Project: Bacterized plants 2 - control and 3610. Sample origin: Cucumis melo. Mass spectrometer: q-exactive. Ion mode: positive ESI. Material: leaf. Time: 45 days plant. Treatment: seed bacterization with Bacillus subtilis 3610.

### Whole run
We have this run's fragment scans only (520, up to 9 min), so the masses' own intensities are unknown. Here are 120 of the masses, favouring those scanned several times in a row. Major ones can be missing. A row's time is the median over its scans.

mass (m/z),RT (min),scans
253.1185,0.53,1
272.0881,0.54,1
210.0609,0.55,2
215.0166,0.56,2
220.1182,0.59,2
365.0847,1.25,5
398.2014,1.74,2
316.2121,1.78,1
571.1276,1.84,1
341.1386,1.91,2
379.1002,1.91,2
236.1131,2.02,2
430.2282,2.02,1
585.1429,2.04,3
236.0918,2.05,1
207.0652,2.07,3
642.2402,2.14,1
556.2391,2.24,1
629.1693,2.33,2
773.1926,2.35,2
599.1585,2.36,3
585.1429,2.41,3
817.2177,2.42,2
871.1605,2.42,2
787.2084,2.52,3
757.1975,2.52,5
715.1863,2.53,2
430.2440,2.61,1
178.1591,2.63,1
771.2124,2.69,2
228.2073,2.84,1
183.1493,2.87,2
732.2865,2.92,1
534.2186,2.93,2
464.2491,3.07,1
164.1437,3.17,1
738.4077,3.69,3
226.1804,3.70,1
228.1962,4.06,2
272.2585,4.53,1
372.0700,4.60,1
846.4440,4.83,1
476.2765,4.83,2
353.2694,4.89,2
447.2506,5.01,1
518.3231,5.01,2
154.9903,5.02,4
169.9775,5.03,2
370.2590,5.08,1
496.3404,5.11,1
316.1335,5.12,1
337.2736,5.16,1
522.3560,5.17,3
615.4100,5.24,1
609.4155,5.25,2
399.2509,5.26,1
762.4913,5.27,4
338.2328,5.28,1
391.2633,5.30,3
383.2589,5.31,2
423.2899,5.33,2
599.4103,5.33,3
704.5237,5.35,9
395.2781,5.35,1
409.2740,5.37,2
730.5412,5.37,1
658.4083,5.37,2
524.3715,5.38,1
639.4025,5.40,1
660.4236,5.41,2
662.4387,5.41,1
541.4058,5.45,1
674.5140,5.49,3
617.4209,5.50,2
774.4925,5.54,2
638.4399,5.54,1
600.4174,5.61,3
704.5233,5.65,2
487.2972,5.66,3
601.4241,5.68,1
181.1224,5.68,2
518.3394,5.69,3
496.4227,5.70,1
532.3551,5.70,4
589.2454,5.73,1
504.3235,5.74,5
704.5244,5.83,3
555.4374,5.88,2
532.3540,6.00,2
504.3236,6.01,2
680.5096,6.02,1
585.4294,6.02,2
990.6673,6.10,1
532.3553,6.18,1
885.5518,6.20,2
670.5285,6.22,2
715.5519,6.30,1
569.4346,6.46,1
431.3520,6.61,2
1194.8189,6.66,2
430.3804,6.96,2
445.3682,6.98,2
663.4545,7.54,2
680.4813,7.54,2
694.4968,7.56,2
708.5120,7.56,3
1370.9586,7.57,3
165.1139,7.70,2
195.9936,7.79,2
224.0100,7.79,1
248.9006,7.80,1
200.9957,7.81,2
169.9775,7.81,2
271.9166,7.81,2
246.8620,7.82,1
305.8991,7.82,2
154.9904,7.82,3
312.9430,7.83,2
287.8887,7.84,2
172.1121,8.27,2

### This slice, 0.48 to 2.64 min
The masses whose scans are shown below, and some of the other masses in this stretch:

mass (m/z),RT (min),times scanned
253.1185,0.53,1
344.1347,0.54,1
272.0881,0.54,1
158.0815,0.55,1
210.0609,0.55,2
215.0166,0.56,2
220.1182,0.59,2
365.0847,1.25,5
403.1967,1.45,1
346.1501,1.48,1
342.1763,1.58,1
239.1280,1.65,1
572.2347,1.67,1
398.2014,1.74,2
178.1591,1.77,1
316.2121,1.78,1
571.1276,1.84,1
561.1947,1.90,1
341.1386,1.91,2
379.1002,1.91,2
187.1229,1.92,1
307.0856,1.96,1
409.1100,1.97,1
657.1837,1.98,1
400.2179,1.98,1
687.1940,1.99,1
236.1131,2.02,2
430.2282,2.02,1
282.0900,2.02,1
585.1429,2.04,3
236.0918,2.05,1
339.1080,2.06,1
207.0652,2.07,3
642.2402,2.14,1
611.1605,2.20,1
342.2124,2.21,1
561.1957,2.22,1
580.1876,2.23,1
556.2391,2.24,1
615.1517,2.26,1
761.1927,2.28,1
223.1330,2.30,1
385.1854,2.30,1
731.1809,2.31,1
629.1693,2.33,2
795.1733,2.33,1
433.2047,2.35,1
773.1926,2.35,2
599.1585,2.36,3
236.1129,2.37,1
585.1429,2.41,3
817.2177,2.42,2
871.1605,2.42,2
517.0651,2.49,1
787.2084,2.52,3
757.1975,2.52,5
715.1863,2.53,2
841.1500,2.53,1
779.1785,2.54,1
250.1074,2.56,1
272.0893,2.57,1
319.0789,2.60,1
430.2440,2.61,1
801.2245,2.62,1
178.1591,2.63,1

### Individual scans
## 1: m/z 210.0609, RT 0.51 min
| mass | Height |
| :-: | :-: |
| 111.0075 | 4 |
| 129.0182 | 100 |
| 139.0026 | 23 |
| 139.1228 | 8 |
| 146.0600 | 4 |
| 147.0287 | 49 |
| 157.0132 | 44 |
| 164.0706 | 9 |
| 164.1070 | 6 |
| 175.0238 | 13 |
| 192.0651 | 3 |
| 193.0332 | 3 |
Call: Neutral formula C6H8O7 ([M+NH4]+); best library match Citric acid, SMILES O=C(O)CC(O)(CC(=O)O)C(=O)O.
Annotated peaks:
- 175.0238 = C6H7O6+ (H2O + NH3 lost)
- 157.0132 = C6H5O5+ (2 H2O + NH3 lost)
- 147.0287 = C5H7O5+ (CH5NO2 lost)
- 129.0182 = C5H5O4+
- 111.0075 = C5H3O3+

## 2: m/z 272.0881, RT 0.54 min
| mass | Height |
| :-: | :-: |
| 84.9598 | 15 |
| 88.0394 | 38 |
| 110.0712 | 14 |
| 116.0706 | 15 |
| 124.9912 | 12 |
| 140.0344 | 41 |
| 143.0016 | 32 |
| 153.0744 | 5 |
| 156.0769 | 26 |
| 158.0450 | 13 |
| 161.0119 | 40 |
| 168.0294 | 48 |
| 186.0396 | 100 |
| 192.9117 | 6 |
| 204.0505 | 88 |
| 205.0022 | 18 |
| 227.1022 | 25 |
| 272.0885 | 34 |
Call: Ion C10H14N3O6+, likely [M+H]+ of C10H13N3O6; structure open. Estimated probability 0.74.
Annotated peaks:
- 272.0885 = C10H14N3O6+ precursor
- 204.0505 = C7H10NO6+ (C3H4N2 lost)
- 186.0396 = C7H8NO5+ (C3H6N2O lost)
- 168.0294 = C7H6NO4+ (C3H8N2O2 lost)
- 158.0450 = C6H8NO4+ (C4H6N2O2 lost)
- 156.0769 = C6H10N3O2+ (C4H4O4 lost)
- 140.0344 = C6H6NO3+ (C4H8N2O3 lost)
- 116.0706 = C5H10NO2+ (C5H4N2O4 lost)
- 110.0712 = C5H8N3+ (C5H6O6 lost)
- 88.0394 = C3H6NO2+ (C7H8N2O4 lost)

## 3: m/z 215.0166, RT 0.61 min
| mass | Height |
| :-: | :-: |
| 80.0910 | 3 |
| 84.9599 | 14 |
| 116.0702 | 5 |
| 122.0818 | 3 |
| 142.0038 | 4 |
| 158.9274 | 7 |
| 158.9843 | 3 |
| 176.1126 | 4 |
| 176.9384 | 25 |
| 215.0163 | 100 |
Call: Elutes with scan 1, and the two masses fit one molecule, C6H8O7, as [M+NH4]+ there and [M+Na]+ here. The ion is then C6H8NaO7+.

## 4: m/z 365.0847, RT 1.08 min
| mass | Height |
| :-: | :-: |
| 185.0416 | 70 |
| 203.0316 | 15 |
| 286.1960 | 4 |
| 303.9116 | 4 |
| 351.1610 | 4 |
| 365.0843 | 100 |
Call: Ion C15H18NaO9+, likely [M+Na]+ of C15H18O9; structure open. Estimated probability 0.77.
Ranked candidates for C15H18O9 [M+Na]+:
- Caffeic acid 3-glucoside, O=C(O)C=Cc1ccc(O)c(OC2OC(CO)C(O)C(O)C2O)c1 (12%)
- Glucocaffeic acid, O=C(O)C=Cc1ccc(OC2OC(CO)C(O)C(O)C2O)c(O)c1 (5%)
- O=C(O)C(=Cc1ccc(O)cc1)OC1OC(CO)C(O)C(O)C1O (5%)
- none of these (78%)
Annotated peaks:
- 365.0843 = C15H18NaO9+ precursor
- 203.0316 = C9H8NaO4+ (C6H10O5 lost)
- 185.0416 = C6H10NaO5+ (C9H8O4 lost)

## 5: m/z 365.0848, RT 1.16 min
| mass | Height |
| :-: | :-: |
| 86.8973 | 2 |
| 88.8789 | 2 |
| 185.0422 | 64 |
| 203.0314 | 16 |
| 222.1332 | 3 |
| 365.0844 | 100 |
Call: Ion C15H18NaO9+, likely [M+Na]+ of C15H18O9; structure open. Estimated probability 0.77.
Ranked candidates for C15H18O9 [M+Na]+:
- Caffeic acid 3-glucoside, O=C(O)C=Cc1ccc(O)c(OC2OC(CO)C(O)C(O)C2O)c1 (21%)
- Glucocaffeic acid, O=C(O)C=Cc1ccc(OC2OC(CO)C(O)C(O)C2O)c(O)c1 (6%)
- O=C(O)C(=Cc1ccc(O)cc1)OC1OC(CO)C(O)C(O)C1O (5%)
- none of these (68%)
Annotated peaks:
- 365.0844 = C15H18NaO9+ precursor
- 203.0314 = C9H8NaO4+ (C6H10O5 lost)
- 185.0422 = C6H10NaO5+ (C9H8O4 lost)

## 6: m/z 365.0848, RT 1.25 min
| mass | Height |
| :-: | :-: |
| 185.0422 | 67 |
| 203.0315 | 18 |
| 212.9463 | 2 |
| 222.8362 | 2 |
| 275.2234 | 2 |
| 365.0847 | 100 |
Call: Ion C15H18NaO9+, likely [M+Na]+ of C15H18O9; structure open. Estimated probability 0.75.
Ranked candidates for C15H18O9 [M+Na]+:
- Caffeic acid 3-glucoside, O=C(O)C=Cc1ccc(O)c(OC2OC(CO)C(O)C(O)C2O)c1 (17%)
- Glucocaffeic acid, O=C(O)C=Cc1ccc(OC2OC(CO)C(O)C(O)C2O)c(O)c1 (5%)
- O=C(O)C(=Cc1ccc(O)cc1)OC1OC(CO)C(O)C(O)C1O (5%)
- none of these (73%)
Annotated peaks:
- 365.0847 = C15H18NaO9+ precursor
- 203.0315 = C9H8NaO4+ (C6H10O5 lost)
- 185.0422 = C6H10NaO5+ (C9H8O4 lost)

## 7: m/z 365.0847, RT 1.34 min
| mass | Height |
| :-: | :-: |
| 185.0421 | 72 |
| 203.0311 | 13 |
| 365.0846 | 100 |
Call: Ion C15H18NaO9+, likely [M+Na]+ of C15H18O9; structure open. Estimated probability 0.84.
Ranked candidates for C15H18O9 [M+Na]+:
- Caffeic acid 3-glucoside, O=C(O)C=Cc1ccc(O)c(OC2OC(CO)C(O)C(O)C2O)c1 (23%)
- O=C(O)C(=Cc1ccc(O)cc1)OC1OC(CO)C(O)C(O)C1O (5%)
- Glucocaffeic acid, O=C(O)C=Cc1ccc(OC2OC(CO)C(O)C(O)C2O)c(O)c1 (5%)
- none of these (67%)
Annotated peaks:
- 365.0846 = C15H18NaO9+ precursor
- 203.0311 = C9H8NaO4+ (C6H10O5 lost)
- 185.0421 = C6H10NaO5+ (C9H8O4 lost)

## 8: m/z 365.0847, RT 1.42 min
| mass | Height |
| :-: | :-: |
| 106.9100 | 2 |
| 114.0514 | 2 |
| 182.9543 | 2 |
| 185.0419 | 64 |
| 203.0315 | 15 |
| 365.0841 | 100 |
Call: Ion C15H18NaO9+, likely [M+Na]+ of C15H18O9; structure open. Estimated probability 0.75.
Ranked candidates for C15H18O9 [M+Na]+:
- Caffeic acid 3-glucoside, O=C(O)C=Cc1ccc(O)c(OC2OC(CO)C(O)C(O)C2O)c1 (18%)
- Glucocaffeic acid, O=C(O)C=Cc1ccc(OC2OC(CO)C(O)C(O)C2O)c(O)c1 (6%)
- O=C(O)C(=Cc1ccc(O)cc1)OC1OC(CO)C(O)C(O)C1O (5%)
- none of these (71%)
Annotated peaks:
- 365.0841 = C15H18NaO9+ precursor
- 203.0315 = C9H8NaO4+ (C6H10O5 lost)
- 185.0419 = C6H10NaO5+ (C9H8O4 lost)

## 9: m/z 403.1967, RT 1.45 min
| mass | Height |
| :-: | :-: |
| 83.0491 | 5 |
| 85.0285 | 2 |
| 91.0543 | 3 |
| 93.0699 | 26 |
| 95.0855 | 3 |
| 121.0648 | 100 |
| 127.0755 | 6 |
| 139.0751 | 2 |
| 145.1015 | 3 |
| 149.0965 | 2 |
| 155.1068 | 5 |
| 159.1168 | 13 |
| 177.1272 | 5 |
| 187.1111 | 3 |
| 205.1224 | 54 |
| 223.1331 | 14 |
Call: Ion C19H31O9+, likely [M+H]+ of C19H30O9; structure open. Estimated probability 0.84.
Annotated peaks:
- 223.1331 = C13H19O3+ (C6H12O6 lost)
- 205.1224 = C13H17O2+ (C6H14O7 lost)
- 177.1272 = C12H17O+
- 159.1168 = C12H15+
- 155.1068 = C9H15O2+
- 127.0755 = C7H11O2+
- 121.0648 = C8H9O+
- 93.0699 = C7H9+
- 83.0491 = C5H7O+

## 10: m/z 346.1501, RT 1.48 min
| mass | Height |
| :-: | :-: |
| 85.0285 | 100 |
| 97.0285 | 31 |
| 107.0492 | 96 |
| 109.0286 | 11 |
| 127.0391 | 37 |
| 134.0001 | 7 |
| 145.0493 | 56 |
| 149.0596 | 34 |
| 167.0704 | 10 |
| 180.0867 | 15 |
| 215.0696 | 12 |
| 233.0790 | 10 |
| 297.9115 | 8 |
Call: [M+NH4]+ of C15H20O8; a weak lead is O=C(O)CCc1ccc(OC2OC(CO)C(O)C(O)C2O)cc1 or something close to it. Estimated probability 0.59.
Annotated peaks:
- 215.0696 = C13H11O3+
- 180.0867 = C6H14NO5+ (C9H10O3 lost)
- 167.0704 = C9H11O3+ (C6H13NO5 lost)
- 149.0596 = C9H9O2+ (C6H15NO6 lost)
- 145.0493 = C6H9O4+
- 127.0391 = C6H7O3+
- 109.0286 = C6H5O2+
- 107.0492 = C7H7O+
- 97.0285 = C5H5O2+
- 85.0285 = C4H5O2+

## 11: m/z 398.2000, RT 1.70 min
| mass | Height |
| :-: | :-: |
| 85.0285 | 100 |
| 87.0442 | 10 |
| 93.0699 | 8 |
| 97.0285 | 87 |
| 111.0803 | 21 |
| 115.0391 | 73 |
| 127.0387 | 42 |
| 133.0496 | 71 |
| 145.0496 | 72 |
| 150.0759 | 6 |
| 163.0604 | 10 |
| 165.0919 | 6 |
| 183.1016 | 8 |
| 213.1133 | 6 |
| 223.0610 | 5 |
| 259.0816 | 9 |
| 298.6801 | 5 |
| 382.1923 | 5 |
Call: Tentative formulas, best first: C20H32NO5S+ 0.69. The first would be C20H31NO5S as [M+H]+. Assuming C20H32NO5S+: fragments: 223.0610 C11H11O5+, 183.1016 C10H15O3+, 165.0919 C10H13O2+, 163.0604 C6H11O5+, 150.0759 C5H12NO4+, 145.0496 C6H9O4+, 133.0496 C5H9O4+, 127.0387 C6H7O3+, 115.0391 C5H7O3+, 111.0803 C7H11O+, 97.0285 C5H5O2+, 93.0699 C7H9+, 87.0442 C4H7O2+, 85.0285 C4H5O2+.

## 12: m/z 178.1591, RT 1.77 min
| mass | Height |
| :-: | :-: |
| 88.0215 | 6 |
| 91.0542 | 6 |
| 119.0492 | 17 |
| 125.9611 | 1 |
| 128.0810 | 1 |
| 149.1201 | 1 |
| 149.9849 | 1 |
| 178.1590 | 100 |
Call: Best ion formula, uncertain: C12H20N+.

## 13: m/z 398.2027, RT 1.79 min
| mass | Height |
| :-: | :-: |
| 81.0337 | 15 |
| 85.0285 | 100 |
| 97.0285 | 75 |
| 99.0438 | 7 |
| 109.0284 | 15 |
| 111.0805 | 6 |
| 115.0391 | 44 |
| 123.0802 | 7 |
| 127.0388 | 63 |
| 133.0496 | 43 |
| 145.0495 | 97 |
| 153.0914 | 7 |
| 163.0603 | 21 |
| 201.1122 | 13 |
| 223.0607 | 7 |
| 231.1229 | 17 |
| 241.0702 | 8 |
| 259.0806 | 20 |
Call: [M+NH4]+ of C16H28O10; a weak lead is C=C(C)CCOC1OC(COC2OCC(O)C(O)C2O)C(O)C(O)C1O or something close to it. Estimated probability 0.52.
Ranked candidates for C16H28O10 [M+NH4]+:
- C=C(C)CCOC1OC(COC2OCC(O)C(O)C2O)C(O)C(O)C1O (8%)
- C=C(C)CCOC1OC(COC2OC(CO)C(O)C2O)C(O)C(O)C1O (5%)
- CCC=CCOC1OC(COC2OCC(O)C(O)C2O)C(O)C(O)C1O (5%)
- none of these (82%)
Annotated peaks:
- 231.1229 = C11H19O5+ (C5H13NO5 lost)
- 201.1122 = C10H17O4+ (C6H15NO6 lost)
- 163.0603 = C6H11O5+
- 153.0914 = C9H13O2+
- 145.0495 = C6H9O4+
- 133.0496 = C5H9O4+
- 127.0388 = C6H7O3+
- 123.0802 = C8H11O+
- 115.0391 = C5H7O3+
- 111.0805 = C7H11O+
- 109.0284 = C6H5O2+
- 99.0438 = C5H7O2+
- 97.0285 = C5H5O2+
- 85.0285 = C4H5O2+
- 81.0337 = C5H5O+

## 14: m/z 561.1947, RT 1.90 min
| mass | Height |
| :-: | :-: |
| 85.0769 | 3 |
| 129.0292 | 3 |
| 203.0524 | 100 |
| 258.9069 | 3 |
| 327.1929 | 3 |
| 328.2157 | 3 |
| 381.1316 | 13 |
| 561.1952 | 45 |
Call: Likely Tanegoside (Not validated), COc1cc(C2OCC(C(OC3OC(CO)C(O)C(O)C3O)c3ccc(O)c(OC)c3)C2CO)ccc1O or a close isomer (C26H34O12, [M+Na]+). Estimated probability 0.82.
Ranked candidates for C26H34O12 [M+Na]+:
- Tanegoside (Not validated), COc1cc(C2OCC(C(OC3OC(CO)C(O)C(O)C3O)c3ccc(O)c(OC)c3)C2CO)ccc1O (17%)
- none of these (83%)
Annotated peaks:
- 561.1952 = C26H34NaO12+ precursor
- 381.1316 = C20H22NaO6+ (C6H12O6 lost)
- 203.0524 = C6H12NaO6+

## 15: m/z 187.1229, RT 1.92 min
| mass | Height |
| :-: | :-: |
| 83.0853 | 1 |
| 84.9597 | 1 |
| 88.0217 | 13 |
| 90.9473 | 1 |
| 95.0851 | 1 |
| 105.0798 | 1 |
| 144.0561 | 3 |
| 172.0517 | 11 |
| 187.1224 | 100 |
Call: Low-mass fragments fit 83.0853 C6H11+.

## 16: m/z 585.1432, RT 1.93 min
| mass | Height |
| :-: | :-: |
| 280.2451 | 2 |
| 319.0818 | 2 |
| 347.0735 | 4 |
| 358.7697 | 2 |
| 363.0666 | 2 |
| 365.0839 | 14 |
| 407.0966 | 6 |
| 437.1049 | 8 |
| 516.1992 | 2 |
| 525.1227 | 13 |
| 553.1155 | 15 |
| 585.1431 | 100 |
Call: Best ion formula, uncertain: C23H30NaO16+. Estimated probability 0.58.
Annotated peaks:
- 585.1431 = C23H30NaO16+ precursor
- 553.1155 = C22H26NaO15+ (CH4O lost)
- 525.1227 = C21H26NaO14+ (C2H4O2 lost)
- 437.1049 = C18H22NaO11+ (C5H8O5 lost)
- 407.0966 = C19H19O10+
- 365.0839 = C15H18NaO9+
- 347.0735 = C15H16NaO8+
- 319.0818 = C16H15O7+

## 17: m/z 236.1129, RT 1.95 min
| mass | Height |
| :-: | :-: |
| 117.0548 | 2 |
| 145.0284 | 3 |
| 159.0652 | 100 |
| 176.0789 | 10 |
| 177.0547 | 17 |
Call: [M+NH4]+ of C9H14O6; a weak lead is triacetin, CC(=O)OCC(COC(C)=O)OC(C)=O or something close to it. Estimated probability 0.57.
Ranked candidates for C9H14O6 [M+NH4]+:
- triacetin, CC(=O)OCC(COC(C)=O)OC(C)=O (44%)
- none of these (56%)
Annotated peaks:
- 159.0652 = C7H11O4+ (C2H7NO2 lost)

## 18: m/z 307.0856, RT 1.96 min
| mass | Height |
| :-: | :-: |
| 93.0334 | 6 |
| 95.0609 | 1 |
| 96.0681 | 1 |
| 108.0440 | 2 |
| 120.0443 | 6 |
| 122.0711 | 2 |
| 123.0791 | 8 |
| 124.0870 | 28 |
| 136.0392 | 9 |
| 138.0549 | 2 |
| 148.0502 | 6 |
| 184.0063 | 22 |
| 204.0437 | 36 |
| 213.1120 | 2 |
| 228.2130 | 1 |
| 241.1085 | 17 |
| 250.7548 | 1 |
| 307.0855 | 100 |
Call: [M+H]+ of C13H14N4O3S, probably Cc1cc(C)nc(NS(=O)(=O)c2ccc(NC=O)cc2)n1. Estimated probability 0.73. Likely class: Benzene and substituted derivatives.
Ranked candidates for C13H14N4O3S [M+H]+:
- Cc1cc(C)nc(NS(=O)(=O)c2ccc(NC=O)cc2)n1 (73%)
- none of these (27%)
Annotated peaks:
- 307.0855 = C13H15N4O3S+ precursor
- 241.1085 = C13H13N4O+ (H2O2S lost)
- 204.0437 = C6H10N3O3S+ (C7H5N lost)
- 184.0063 = C7H6NO3S+ (piece *S(=O)(=O)c1ccc(NC=O)cc1)
- 148.0502 = C7H6N3O+ (C6H9NO2S lost)
- 138.0549 = C7H8NO2+ (C6H7N3OS lost)
- 136.0392 = C7H6NO2+ (C6H9N3OS lost)
- 124.0870 = C6H10N3+ (piece *Nc1nc(C)cc(C)n1)
- 123.0791 = C6H9N3+•
- 122.0711 = C6H8N3+ (piece *Nc1nc(C)cc(C)n1)
- 120.0443 = C7H6NO+ (piece *c1ccc(NC=O)cc1)
- 108.0440 = C6H6NO+ (C7H9N3O2S lost)
- 93.0334 = C6H5O+

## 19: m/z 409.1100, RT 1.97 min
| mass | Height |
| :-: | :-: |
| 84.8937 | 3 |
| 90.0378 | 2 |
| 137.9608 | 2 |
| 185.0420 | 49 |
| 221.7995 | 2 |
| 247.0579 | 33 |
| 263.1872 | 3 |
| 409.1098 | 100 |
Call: [M+Na]+ of C17H22O10; a weak lead is Sinapoylhexoside, COc1cc(C=CC(=O)OC2OC(CO)C(O)C(O)C2O)cc(OC)c1O or something close to it. Estimated probability 0.64.
Annotated peaks:
- 409.1098 = C17H22NaO10+ precursor
- 247.0579 = C11H12NaO5+ (C6H10O5 lost)
- 185.0420 = C6H10NaO5+

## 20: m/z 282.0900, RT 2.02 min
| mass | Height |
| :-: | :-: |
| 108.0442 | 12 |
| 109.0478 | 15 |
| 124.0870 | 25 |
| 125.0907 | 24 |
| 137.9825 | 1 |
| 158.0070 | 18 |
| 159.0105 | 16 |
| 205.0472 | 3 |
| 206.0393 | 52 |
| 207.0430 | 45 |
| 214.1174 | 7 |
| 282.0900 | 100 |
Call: Low-mass fragments fit 124.0870 C6H10N3+, 108.0442 C6H6NO+.

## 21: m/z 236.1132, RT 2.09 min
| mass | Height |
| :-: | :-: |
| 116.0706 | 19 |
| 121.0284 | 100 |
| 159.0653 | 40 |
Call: [M+NH4]+ of C9H14O6, probably triacetin, CC(=O)OCC(COC(C)=O)OC(C)=O. Estimated probability 0.86.
Ranked candidates for C9H14O6 [M+NH4]+:
- triacetin, CC(=O)OCC(COC(C)=O)OC(C)=O (86%)
- 1,1-diacetyloxypropan-2-yl acetate, CC(=O)OC(C)C(OC(C)=O)OC(C)=O (3%)
- none of these (11%)
Annotated peaks:
- 159.0653 = C7H11O4+ (C2H7NO2 lost)
- 121.0284 = C7H5O2+

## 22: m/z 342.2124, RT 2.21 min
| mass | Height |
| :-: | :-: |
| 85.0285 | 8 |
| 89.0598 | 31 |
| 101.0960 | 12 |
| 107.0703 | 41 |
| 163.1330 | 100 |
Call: Likely CCCCOCCOCCOC1OC(CO)C(O)C(O)C1O or a close isomer (C14H28O8, [M+NH4]+). Estimated probability 0.74.
Annotated peaks:
- 163.1330 = C8H19O3+ (C6H13NO5 lost)
- 107.0703 = C4H11O3+
- 101.0960 = C6H13O+
- 89.0598 = C4H9O2+
- 85.0285 = C4H5O2+

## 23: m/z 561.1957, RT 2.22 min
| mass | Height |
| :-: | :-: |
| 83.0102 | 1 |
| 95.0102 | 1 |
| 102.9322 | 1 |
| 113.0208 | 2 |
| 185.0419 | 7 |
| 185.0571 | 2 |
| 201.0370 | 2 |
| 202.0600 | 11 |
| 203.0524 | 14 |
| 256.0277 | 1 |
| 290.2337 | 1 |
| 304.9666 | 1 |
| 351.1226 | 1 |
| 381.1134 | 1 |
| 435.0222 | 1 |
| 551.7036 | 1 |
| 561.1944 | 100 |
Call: [M+Na]+ of C26H34O12; a weak lead is COc1cc(C(OC2OC(CO)C(O)C(O)C2O)C(CO)Oc2ccc(C=CCO)cc2OC)ccc1O or something close to it. Estimated probability 0.53.
Ranked candidates for C26H34O12 [M+Na]+:
- COc1cc(C(OC2OC(CO)C(O)C(O)C2O)C(CO)Oc2ccc(C=CCO)cc2OC)ccc1O (23%)
- COc1ccc(C(OC2OC(CO)C(O)C(O)C2O)C(CO)Oc2ccc(C=CCO)cc2OC)cc1O (10%)
- Citrusin A, COc1cc(C=CCO)ccc1OC(CO)C(O)c1ccc(OC2OC(CO)C(O)C(O)C2O)c(OC)c1 (6%)
- COc1cc(C(O)C(COC2OC(CO)C(O)C(O)C2O)Oc2ccc(C=CCO)cc2OC)ccc1O (5%)
- none of these (56%)
Annotated peaks:
- 561.1944 = C26H34NaO12+ precursor
- 203.0524 = C6H12NaO6+
- 202.0600 = C10H11NaO3+•
- 201.0370 = C6H10NaO6+
- 185.0571 = C10H10NaO2+
- 185.0419 = C6H10NaO5+
- 113.0208 = C3H6NaO3+
- 95.0102 = C3H4NaO2+
- 83.0102 = C2H4NaO2+

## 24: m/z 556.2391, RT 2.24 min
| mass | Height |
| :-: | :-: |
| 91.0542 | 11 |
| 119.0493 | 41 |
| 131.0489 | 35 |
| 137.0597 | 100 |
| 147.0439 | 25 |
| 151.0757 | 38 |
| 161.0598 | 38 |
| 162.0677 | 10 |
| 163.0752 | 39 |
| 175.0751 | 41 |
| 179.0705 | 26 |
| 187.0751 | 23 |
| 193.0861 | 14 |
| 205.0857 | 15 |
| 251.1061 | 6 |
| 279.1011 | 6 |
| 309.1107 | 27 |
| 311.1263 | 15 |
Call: Comes out with scan 23, and the two masses fit one molecule, C26H34O12, as [M+Na]+ there and [M+NH4]+ here. [M+NH4]+ of C26H34O12; a weak lead is COc1cc(C(OC2OC(CO)C(O)C(O)C2O)C(CO)Oc2ccc(C=CCO)cc2OC)ccc1O or something close to it. Estimated probability 0.53.
Annotated peaks:
- 279.1011 = C18H15O3+
- 251.1061 = C17H15O2+
- 205.0857 = C12H13O3+
- 193.0861 = C11H13O3+
- 187.0751 = C12H11O2+
- 179.0705 = C10H11O3+
- 175.0751 = C11H11O2+
- 163.0752 = C10H11O2+
- 162.0677 = C10H10O2+•
- 161.0598 = C10H9O2+
- 151.0757 = C9H11O2+
- 147.0439 = C9H7O2+
- 137.0597 = C8H9O2+
- 131.0489 = C9H7O+
- 119.0493 = C8H7O+
- 91.0542 = C7H7+

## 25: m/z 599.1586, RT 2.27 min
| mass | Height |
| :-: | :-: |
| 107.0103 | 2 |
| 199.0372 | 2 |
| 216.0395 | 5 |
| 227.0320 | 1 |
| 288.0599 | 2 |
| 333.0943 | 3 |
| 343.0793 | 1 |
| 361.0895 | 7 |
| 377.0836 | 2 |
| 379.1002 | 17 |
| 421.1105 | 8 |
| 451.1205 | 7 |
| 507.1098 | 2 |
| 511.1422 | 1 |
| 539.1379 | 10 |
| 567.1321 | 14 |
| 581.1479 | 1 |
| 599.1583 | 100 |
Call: Ion C24H32NaO16+, likely [M+Na]+ of C24H32O16; structure open. Estimated probability 0.86.
Annotated peaks:
- 599.1583 = C24H32NaO16+ precursor
- 581.1479 = C24H30NaO15+ (H2O lost)
- 567.1321 = C23H28NaO15+ (CH4O lost)
- 539.1379 = C22H28NaO14+ (C2H4O2 lost)
- 511.1422 = C21H28NaO13+ (C3H4O3 lost)
- 507.1098 = C21H24NaO13+ (C3H8O3 lost)
- 451.1205 = C19H24NaO11+ (C5H8O5 lost)
- 421.1105 = C18H22NaO10+ (C6H10O6 lost)
- 379.1002 = C16H20NaO9+
- 377.0836 = C16H18NaO9+
- 361.0895 = C16H18NaO8+
- 343.0793 = C16H16NaO7+
- 333.0943 = C15H18NaO7+
- 227.0320 = C11H8NaO4+
- 216.0395 = C10H9NaO4+•
- 199.0372 = C10H8NaO3+
- 107.0103 = C4H4NaO2+

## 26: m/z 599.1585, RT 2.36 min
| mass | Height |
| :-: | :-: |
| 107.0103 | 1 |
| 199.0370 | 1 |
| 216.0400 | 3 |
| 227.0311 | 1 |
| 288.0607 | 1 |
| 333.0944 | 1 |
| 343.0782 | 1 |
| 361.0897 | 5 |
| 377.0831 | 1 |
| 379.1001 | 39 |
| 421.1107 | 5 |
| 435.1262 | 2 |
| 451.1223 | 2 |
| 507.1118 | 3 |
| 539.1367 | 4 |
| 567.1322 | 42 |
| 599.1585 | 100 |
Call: Ion C24H32NaO16+, likely [M+Na]+ of C24H32O16; structure open. Estimated probability 0.88.
Annotated peaks:
- 599.1585 = C24H32NaO16+ precursor
- 567.1322 = C23H28NaO15+ (CH4O lost)
- 539.1367 = C22H28NaO14+ (C2H4O2 lost)
- 421.1107 = C18H22NaO10+ (C6H10O6 lost)
- 379.1001 = C16H20NaO9+
- 361.0897 = C16H18NaO8+

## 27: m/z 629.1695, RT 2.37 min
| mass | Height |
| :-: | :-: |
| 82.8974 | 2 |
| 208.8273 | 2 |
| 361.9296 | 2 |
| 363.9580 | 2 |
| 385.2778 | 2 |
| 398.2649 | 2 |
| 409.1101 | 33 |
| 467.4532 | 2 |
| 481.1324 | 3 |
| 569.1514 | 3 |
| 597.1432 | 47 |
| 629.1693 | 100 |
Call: Best ion formula, uncertain: C25H34NaO17+. Estimated probability 0.81.
Annotated peaks:
- 629.1693 = C25H34NaO17+ precursor
- 597.1432 = C24H30NaO16+ (CH4O lost)
- 569.1514 = C25H29O15+
- 481.1324 = C20H26NaO12+ (C5H8O5 lost)
- 409.1101 = C17H22NaO10+

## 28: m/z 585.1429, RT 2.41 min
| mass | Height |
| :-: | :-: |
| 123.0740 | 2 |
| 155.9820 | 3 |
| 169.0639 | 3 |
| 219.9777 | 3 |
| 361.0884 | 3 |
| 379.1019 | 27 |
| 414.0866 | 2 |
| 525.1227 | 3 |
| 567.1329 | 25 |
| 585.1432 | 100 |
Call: Ion C23H30NaO16+, likely [M+Na]+ of C23H30O16; structure open. This scan alone may not settle the call. Estimated probability 0.79.
Annotated peaks:
- 585.1432 = C23H30NaO16+ precursor
- 567.1329 = C23H28NaO15+ (H2O lost)
- 525.1227 = C21H26NaO14+ (C2H4O2 lost)
- 379.1019 = C18H19O9+
- 361.0884 = C16H18NaO8+
- 169.0639 = C12H9O+

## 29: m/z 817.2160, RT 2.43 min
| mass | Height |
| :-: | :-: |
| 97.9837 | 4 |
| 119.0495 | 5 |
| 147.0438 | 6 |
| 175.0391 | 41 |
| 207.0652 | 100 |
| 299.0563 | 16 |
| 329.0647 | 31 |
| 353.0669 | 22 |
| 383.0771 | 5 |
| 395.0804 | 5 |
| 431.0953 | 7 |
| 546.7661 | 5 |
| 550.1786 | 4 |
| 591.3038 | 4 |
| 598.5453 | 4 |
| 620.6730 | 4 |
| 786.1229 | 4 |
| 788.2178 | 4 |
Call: [M+H]+ of C38H40O20; a weak lead is 7-O-(6-sinapoylglucosyl)isoorientin, COc1cc(C=CC(=O)OCC2OC(Oc3cc4oc(-c5ccc(O)c(O)c5)cc(=O)c4c(O)c3C3OC(CO)C(O)C(O)C3O)C(O)C(O)C2O)cc(OC)c1O or something close to it. Estimated probability 0.52.
Ranked candidates for C38H40O20 [M+H]+:
- 7-O-(6-sinapoylglucosyl)isoorientin, COc1cc(C=CC(=O)OCC2OC(Oc3cc4oc(-c5ccc(O)c(O)c5)cc(=O)c4c(O)c3C3OC(CO)C(O)C(O)C3O)C(O)C(O)C2O)cc(OC)c1O (27%)
- none of these (73%)
Annotated peaks:
- 383.0771 = C20H15O8+
- 329.0647 = C17H13O7+
- 207.0652 = C11H11O4+
- 175.0391 = C10H7O3+
- 147.0438 = C9H7O2+
- 119.0495 = C8H7O+

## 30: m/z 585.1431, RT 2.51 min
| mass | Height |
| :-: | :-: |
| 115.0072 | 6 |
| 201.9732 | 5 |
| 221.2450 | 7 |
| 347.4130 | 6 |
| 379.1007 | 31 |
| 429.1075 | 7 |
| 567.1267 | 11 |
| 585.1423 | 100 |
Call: Best ion formula, uncertain: C23H30NaO16+. This scan alone may not settle the call.

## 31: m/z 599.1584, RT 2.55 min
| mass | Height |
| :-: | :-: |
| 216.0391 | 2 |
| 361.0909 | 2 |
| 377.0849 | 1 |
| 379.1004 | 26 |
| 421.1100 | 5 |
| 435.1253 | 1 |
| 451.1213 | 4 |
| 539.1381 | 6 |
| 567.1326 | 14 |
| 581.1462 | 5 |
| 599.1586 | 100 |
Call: Ion C24H32NaO16+, likely [M+Na]+ of C24H32O16; structure open. Estimated probability 0.89.
Annotated peaks:
- 599.1586 = C24H32NaO16+ precursor
- 581.1462 = C24H30NaO15+ (H2O lost)
- 567.1326 = C23H28NaO15+ (CH4O lost)
- 539.1381 = C22H28NaO14+ (C2H4O2 lost)
- 451.1213 = C19H24NaO11+ (C5H8O5 lost)
- 435.1253 = C19H24NaO10+ (C5H8O6 lost)
- 421.1100 = C18H22NaO10+ (C6H10O6 lost)
- 379.1004 = C16H20NaO9+
- 377.0849 = C16H18NaO9+
- 361.0909 = C18H17O8+

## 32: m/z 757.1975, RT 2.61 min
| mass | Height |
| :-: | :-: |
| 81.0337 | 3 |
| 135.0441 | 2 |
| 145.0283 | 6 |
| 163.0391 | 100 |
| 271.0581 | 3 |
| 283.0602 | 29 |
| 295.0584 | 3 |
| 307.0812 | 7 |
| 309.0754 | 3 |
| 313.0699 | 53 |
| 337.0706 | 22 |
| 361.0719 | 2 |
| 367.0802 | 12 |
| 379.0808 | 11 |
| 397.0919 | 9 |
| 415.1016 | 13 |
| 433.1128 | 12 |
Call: [M+H]+ of C36H36O18; a weak lead is O=C(C=Cc1ccc(O)c(O)c1)OCC1OC(OC2C(c3c(O)cc4oc(-c5ccc(O)cc5)cc(=O)c4c3O)OC(CO)C(O)C2O)C(O)C(O)C1O or something close to it. Estimated probability 0.53.
Ranked candidates for C36H36O18 [M+H]+:
- O=C(C=Cc1ccc(O)c(O)c1)OCC1OC(OC2C(c3c(O)cc4oc(-c5ccc(O)cc5)cc(=O)c4c3O)OC(CO)C(O)C2O)C(O)C(O)C1O (23%)
- Isovitexin 7-O-(6'''-caffeoyl)-glucopyranoside, O=C(C=Cc1ccc(O)c(O)c1)OCC1OC(Oc2cc3oc(-c4ccc(O)cc4)cc(=O)c3c(O)c2C2OC(CO)C(O)C(O)C2O)C(O)C(O)C1O (8%)
- none of these (69%)
Annotated peaks:
- 433.1128 = C21H21O10+
- 415.1016 = C21H19O9+
- 397.0919 = C21H17O8+
- 379.0808 = C21H15O7+
- 367.0802 = C20H15O7+
- 337.0706 = C19H13O6+
- 313.0699 = C17H13O6+
- 307.0812 = C15H15O7+
- 283.0602 = C16H11O5+
- 163.0391 = C9H7O3+
- 145.0283 = C9H5O2+

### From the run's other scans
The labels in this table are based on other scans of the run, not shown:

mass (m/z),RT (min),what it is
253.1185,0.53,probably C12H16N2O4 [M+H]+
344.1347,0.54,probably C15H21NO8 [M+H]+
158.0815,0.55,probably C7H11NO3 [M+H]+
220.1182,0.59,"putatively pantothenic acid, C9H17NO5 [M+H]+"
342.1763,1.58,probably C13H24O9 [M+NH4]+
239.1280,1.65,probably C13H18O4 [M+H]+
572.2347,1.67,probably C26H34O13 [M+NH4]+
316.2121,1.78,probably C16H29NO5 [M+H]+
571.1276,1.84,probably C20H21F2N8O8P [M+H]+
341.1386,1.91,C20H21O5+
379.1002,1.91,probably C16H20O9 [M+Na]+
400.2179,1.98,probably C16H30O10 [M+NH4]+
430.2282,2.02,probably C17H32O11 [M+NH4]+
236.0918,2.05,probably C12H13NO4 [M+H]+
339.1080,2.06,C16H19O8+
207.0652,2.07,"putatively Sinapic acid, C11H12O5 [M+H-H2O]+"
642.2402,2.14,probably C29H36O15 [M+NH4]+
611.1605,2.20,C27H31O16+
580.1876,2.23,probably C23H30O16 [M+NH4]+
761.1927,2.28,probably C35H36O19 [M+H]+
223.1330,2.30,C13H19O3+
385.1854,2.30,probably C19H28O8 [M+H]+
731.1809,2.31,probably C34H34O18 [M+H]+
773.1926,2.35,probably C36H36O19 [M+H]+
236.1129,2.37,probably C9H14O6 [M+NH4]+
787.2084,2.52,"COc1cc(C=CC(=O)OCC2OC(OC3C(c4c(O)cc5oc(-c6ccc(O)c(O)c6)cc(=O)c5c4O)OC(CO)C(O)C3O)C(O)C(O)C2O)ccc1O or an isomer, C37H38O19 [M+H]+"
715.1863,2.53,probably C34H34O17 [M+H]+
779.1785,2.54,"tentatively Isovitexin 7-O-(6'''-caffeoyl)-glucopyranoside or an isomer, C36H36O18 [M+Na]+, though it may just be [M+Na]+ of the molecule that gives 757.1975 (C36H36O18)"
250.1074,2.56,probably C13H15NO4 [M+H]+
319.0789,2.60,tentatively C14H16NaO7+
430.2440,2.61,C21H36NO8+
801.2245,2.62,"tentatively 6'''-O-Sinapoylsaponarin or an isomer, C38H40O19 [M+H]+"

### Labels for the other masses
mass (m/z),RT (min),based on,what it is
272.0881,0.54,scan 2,probably C10H13N3O6 [M+H]+
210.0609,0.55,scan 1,"putatively Citric acid, C6H8O7 [M+NH4]+"
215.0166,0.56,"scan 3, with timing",probably [M+Na]+ of the molecule that gives 210.0609 (putatively Citric acid)
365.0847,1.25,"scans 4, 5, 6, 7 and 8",probably C15H18O9 [M+Na]+
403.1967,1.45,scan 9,probably C19H30O9 [M+H]+
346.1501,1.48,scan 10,"tentatively O=C(O)CCc1ccc(OC2OC(CO)C(O)C(O)C2O)cc1 or an isomer, C15H20O8 [M+NH4]+"
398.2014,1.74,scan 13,"tentatively C=C(C)CCOC1OC(COC2OCC(O)C(O)C2O)C(O)C(O)C1O or an isomer, C16H28O10 [M+NH4]+"
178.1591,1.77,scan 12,tentatively C12H20N+
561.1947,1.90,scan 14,"likely Tanegoside (Not validated) or an isomer, C26H34O12 [M+Na]+"
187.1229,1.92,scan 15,no label
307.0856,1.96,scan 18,"likely Cc1cc(C)nc(NS(=O)(=O)c2ccc(NC=O)cc2)n1, C13H14N4O3S [M+H]+"
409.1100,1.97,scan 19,"tentatively Sinapoylhexoside or an isomer, C17H22O10 [M+Na]+"
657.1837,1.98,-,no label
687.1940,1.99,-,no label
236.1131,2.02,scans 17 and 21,"likely triacetin, C9H14O6 [M+NH4]+"
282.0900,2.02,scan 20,no label
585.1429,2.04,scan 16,tentatively C23H30NaO16+
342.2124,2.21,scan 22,"likely CCCCOCCOCCOC1OC(CO)C(O)C(O)C1O or an isomer, C14H28O8 [M+NH4]+, usually a lab contaminant"
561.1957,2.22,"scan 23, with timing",probably [M+Na]+ of the molecule that gives 556.2391 (C26H34O12)
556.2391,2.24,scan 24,"tentatively COc1cc(C(OC2OC(CO)C(O)C(O)C2O)C(CO)Oc2ccc(C=CCO)cc2OC)ccc1O or an isomer, C26H34O12 [M+NH4]+"
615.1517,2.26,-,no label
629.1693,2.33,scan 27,tentatively C25H34NaO17+
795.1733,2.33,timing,probably [M+Na]+ of the molecule that gives 773.1926 (C36H36O19)
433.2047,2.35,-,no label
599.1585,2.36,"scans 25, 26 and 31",probably C24H32O16 [M+Na]+
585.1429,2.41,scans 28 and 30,probably C23H30O16 [M+Na]+
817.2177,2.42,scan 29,"tentatively 7-O-(6-sinapoylglucosyl)isoorientin or an isomer, C38H40O20 [M+H]+"
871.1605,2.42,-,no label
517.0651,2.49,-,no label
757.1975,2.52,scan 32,"tentatively O=C(C=Cc1ccc(O)c(O)c1)OCC1OC(OC2C(c3c(O)cc4oc(-c5ccc(O)cc5)cc(=O)c4c3O)OC(CO)C(O)C2O)C(O)C(O)C1O or an isomer, C36H36O18 [M+H]+"
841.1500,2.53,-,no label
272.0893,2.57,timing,probably [M+Na]+ of the molecule that gives 250.1074 (C13H15NO4)
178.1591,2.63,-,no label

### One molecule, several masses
- At 0.55 min, 2 masses probably come from one molecule, putatively Citric acid (C6H8O7): 210.0609 [M+NH4]+ and 215.0166 [M+Na]+.
- At 2.24 min, 2 masses probably come from one molecule, tentatively COc1cc(C(OC2OC(CO)C(O)C(O)C2O)C(CO)Oc2ccc(C=CCO)cc2OC)ccc1O or an isomer (C26H34O12): 556.2391 [M+NH4]+ and 561.1957 [M+Na]+.
- At 2.35 min, 2 masses probably come from one molecule, C36H36O19: 773.1926 [M+H]+ and 795.1733 [M+Na]+.
- At 2.56 min, 2 masses probably come from one molecule, C13H15NO4: 250.1074 [M+H]+ and 272.0893 [M+Na]+.